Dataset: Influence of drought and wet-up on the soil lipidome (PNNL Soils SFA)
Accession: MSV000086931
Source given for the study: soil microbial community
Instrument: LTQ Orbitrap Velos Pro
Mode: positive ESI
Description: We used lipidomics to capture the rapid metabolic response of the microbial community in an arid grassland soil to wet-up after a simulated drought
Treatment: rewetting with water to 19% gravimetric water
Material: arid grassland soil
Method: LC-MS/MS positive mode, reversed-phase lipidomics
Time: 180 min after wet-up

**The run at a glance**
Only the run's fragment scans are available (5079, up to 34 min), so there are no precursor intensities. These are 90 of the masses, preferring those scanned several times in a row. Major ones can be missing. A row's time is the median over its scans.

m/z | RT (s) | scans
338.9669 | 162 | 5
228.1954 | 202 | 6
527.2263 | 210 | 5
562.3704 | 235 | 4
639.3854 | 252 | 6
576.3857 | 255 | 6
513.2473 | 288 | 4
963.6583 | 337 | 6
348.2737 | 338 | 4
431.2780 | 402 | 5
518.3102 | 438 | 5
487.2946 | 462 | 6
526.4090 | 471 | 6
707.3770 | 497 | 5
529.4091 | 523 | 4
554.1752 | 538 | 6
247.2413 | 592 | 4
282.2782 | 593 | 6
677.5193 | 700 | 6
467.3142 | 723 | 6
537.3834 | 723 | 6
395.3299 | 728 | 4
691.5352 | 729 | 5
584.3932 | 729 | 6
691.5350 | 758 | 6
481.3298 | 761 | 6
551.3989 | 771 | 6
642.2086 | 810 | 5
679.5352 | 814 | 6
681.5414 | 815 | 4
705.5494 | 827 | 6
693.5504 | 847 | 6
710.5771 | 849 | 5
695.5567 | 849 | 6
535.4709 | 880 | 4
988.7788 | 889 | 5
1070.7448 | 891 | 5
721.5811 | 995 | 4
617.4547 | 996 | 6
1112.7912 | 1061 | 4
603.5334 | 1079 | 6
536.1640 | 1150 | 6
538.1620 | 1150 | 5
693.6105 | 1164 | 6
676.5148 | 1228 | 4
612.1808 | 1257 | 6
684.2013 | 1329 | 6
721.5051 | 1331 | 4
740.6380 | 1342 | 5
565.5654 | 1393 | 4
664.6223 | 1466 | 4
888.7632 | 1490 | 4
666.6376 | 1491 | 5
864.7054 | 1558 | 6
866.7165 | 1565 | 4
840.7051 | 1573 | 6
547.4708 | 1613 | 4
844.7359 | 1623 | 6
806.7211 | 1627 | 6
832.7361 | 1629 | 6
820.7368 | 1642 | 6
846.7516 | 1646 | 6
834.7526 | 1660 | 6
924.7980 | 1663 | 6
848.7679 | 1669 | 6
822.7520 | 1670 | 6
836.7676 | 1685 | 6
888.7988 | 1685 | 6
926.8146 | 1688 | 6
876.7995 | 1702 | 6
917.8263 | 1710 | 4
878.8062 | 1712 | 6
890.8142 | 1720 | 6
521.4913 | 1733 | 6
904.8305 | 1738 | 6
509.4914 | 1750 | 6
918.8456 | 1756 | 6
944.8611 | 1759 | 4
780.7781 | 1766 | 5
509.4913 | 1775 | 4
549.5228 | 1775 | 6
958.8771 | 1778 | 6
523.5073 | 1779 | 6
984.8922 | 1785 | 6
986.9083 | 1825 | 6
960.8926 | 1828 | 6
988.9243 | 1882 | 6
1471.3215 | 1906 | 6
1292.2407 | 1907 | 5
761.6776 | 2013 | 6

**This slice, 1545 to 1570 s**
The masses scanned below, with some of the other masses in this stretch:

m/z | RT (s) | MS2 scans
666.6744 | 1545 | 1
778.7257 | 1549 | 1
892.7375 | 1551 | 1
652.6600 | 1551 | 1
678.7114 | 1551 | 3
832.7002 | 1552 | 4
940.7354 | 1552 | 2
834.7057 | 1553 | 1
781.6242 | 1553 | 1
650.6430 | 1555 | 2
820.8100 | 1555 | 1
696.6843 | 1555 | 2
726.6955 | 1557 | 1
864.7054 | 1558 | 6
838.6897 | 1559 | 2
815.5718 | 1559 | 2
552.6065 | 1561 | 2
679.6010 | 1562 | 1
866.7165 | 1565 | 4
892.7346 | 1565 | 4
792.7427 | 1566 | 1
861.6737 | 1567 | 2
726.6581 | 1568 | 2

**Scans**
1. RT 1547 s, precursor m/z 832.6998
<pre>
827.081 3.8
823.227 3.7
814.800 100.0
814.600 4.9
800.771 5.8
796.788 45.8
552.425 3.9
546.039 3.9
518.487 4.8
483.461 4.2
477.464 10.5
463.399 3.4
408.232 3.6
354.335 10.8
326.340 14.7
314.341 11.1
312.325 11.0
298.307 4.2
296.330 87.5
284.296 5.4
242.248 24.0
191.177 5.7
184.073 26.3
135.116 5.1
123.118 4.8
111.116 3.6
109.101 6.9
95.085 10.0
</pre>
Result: By mass alone: 135.116 C10H15+, 109.101 C8H13+, 95.085 C7H11+.

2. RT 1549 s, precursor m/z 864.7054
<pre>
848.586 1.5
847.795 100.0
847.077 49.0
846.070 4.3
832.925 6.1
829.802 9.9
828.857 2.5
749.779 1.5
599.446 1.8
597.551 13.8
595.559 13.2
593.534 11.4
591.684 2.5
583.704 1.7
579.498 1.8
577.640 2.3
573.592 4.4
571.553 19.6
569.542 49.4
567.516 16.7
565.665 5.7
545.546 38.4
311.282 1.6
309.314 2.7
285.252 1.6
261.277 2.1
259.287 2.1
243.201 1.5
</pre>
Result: The ion is C55H94NO6+. A better scan would help confirm this.

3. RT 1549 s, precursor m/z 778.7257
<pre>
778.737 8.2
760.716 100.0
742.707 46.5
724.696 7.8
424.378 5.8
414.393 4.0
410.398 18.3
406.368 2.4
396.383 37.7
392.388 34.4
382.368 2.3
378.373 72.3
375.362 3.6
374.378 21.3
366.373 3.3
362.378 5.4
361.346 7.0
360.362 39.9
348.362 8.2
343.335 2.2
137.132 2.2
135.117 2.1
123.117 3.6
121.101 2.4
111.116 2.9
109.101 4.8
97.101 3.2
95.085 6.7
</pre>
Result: Precursor loses H2O to 760.716, 2 H2O to 742.707. Assigned ions: 760.716 C49H94NO4+, 742.707 C49H92NO3+, 378.373 C25H48NO+. A weak lead: Cer 49:2;O4, C49H95NO5, [M+H]+. (p = 0.65)

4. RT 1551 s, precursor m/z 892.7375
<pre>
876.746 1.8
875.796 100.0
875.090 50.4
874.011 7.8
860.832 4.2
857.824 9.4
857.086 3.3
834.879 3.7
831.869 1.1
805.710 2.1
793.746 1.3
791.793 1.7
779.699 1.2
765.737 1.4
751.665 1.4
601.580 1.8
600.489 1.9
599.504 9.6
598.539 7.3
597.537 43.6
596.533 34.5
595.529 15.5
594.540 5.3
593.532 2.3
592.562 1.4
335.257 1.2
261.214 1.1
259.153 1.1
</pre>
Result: Assigned ions: 597.537 C44H69+, 595.529 C37H71O5+. Ion formula probably C57H98NO6+. Much of the strong signal is not assigned to this ion.

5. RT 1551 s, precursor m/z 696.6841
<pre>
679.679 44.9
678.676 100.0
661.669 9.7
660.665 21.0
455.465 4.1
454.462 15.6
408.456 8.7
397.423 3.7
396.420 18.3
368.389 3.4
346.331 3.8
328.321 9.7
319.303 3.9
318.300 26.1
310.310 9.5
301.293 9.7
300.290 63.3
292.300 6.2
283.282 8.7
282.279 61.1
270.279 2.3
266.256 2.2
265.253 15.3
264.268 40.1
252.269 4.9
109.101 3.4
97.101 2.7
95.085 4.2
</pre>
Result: Precursor loses H2O to 678.676, 2 H2O to 660.665. Fragment formulas: 678.676 C44H88NO3+, 300.290 C18H38NO2+. A weak lead: Cer 44:0;O3, C44H89NO4, [M+H]+. (p = 0.58)

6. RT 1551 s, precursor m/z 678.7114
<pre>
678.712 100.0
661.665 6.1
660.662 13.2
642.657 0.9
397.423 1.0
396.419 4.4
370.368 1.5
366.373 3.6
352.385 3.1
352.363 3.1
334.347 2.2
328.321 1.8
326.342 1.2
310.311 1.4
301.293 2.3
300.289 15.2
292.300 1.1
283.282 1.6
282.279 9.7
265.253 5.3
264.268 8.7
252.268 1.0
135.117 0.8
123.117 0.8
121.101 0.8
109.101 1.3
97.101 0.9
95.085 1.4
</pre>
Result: Ion formula probably C45H92NO2+. A better scan would help confirm this. (p = 0.69)

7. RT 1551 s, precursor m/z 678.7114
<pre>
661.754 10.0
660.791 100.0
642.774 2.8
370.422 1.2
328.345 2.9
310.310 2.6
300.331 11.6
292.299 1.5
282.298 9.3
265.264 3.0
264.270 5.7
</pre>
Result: Ion formula probably C45H92NO2+. A better scan would help confirm this.

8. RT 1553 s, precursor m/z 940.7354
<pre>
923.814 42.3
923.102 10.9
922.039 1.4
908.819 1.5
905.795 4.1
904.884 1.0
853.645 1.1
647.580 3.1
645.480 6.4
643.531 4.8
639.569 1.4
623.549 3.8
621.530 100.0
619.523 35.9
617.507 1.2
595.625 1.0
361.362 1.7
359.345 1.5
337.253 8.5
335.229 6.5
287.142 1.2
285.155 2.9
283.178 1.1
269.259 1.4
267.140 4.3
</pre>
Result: Ion formula probably C61H98NO6+. A better scan would help confirm this. (p = 0.73)

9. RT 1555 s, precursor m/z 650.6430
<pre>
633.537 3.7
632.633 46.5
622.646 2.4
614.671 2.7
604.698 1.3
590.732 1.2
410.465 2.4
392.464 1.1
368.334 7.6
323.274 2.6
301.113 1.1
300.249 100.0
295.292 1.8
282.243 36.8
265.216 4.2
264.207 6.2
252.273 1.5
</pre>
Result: Precursor loses H2O to 632.633. Fragments: 632.633 C42H82NO2+, 282.243 C17H32NO2+, 265.216 C17H29O2+. Ion formula probably C42H84NO3+.

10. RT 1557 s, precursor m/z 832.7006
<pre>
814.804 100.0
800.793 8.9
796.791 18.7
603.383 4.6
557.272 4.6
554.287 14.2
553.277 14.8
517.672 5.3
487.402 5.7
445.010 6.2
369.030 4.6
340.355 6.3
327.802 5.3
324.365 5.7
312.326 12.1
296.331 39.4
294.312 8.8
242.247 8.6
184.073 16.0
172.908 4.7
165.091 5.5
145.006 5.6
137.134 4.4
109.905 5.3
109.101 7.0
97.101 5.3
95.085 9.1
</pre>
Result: By mass alone: 165.091 C10H13O2+, 109.101 C8H13+, 97.101 C7H13+.

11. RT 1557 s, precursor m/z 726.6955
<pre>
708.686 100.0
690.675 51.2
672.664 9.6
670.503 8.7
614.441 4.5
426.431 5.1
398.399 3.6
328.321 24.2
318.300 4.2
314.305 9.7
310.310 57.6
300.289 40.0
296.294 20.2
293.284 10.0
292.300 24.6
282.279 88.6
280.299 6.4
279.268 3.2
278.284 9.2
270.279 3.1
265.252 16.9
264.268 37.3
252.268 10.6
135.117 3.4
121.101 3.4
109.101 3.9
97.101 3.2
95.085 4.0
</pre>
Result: Precursor loses H2O to 708.686, 2 H2O to 690.675. Assigned ions: 708.686 C45H90NO4+, 690.675 C45H88NO3+, 310.310 C20H40NO+, 282.279 C18H36NO+. Likely the lipid Cer 45:0;O4 (C45H91NO5, [M+H]+). (p = 0.89)

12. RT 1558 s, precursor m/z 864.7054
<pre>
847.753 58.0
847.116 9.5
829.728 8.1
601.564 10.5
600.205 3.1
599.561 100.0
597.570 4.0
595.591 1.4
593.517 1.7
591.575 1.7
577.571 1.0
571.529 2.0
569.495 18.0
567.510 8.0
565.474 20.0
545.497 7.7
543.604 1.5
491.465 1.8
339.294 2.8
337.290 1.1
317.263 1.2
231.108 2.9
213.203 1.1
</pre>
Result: Ion formula probably C55H94NO6+. A better scan would help confirm this. (p = 0.72)

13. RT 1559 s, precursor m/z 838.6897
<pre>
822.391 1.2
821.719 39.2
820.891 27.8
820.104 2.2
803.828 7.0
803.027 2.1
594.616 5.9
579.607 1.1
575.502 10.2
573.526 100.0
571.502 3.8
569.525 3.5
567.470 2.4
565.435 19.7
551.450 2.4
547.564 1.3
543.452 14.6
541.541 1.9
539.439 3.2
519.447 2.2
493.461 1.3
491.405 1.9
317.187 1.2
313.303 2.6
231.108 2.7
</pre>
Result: Fragment formulas: 594.616 C39H80NO2+, 575.502 C37H67O4+. Ion formula probably C53H92NO6+. (p = 0.76)

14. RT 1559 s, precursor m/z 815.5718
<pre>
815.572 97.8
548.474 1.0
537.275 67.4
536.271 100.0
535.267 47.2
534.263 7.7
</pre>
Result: Ion formula probably C53H73N4O3+. The selected precursor is its M+2 isotope peak.

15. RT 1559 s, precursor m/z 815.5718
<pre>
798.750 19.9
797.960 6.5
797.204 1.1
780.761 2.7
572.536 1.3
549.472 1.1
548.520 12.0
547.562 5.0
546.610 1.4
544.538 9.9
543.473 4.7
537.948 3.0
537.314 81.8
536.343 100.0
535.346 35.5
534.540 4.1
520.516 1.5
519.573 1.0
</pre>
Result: Ion formula probably C53H73N4O3+. The selected precursor is its M+2 isotope peak. (p = 0.69)

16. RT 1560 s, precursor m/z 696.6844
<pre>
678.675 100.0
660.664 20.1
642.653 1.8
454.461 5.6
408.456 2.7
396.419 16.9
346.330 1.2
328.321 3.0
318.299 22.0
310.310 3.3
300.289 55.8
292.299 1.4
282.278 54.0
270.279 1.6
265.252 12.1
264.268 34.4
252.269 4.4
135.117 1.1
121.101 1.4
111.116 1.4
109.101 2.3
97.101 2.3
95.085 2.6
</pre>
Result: Precursor loses H2O to 678.675, 2 H2O to 660.664. Fragments: 678.675 C44H88NO3+, 660.664 C44H86NO2+, 318.299 C18H40NO3+, 300.289 C18H38NO2+, 282.278 C18H36NO+, 264.268 C18H34N+. A weak lead: Cer 44:0;O3, C44H89NO4, [M+H]+. (p = 0.67)

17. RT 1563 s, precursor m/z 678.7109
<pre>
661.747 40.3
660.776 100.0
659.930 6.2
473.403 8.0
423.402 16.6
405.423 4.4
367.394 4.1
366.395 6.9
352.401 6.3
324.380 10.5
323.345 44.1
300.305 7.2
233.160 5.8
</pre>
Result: Ion formula probably C45H92NO2+. A better scan would help confirm this.

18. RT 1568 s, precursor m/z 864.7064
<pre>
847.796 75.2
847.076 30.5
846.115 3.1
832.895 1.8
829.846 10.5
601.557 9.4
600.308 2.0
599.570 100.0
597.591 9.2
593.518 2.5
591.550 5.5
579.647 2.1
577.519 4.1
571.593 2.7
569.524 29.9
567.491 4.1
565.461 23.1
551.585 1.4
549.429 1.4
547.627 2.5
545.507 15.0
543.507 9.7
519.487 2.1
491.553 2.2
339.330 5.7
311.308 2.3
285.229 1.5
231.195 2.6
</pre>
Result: Ion formula probably C55H94NO6+. A better scan would help confirm this.

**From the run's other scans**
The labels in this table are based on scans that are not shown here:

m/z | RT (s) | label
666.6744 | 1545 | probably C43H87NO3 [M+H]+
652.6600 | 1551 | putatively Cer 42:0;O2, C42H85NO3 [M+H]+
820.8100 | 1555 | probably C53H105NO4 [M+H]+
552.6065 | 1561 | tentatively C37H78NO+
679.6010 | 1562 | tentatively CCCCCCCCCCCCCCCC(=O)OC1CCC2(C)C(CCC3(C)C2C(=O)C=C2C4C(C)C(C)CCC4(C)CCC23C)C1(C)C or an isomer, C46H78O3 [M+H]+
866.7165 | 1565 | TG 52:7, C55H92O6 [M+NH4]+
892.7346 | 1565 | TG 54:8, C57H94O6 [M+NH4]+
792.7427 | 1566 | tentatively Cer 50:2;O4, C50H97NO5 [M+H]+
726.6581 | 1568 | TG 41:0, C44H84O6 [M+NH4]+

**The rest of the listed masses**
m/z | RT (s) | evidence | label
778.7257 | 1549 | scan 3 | tentatively Cer 49:2;O4, C49H95NO5 [M+H]+
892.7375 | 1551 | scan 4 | tentatively C57H98NO6+ (the spectrum may be mixed)
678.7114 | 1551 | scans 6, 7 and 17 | tentatively C45H92NO2+
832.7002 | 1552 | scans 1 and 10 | no label
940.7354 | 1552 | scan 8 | tentatively C61H98NO6+
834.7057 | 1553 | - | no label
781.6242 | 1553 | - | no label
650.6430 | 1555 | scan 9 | tentatively C42H84NO3+
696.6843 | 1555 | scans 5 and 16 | tentatively Cer 44:0;O3, C44H89NO4 [M+H]+
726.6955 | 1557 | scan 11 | likely Cer 45:0;O4, C45H91NO5 [M+H]+
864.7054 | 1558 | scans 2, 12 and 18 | probably C55H94NO6+
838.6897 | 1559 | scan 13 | tentatively C53H92NO6+
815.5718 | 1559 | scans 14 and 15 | perhaps an isotope peak of C53H73N4O3+
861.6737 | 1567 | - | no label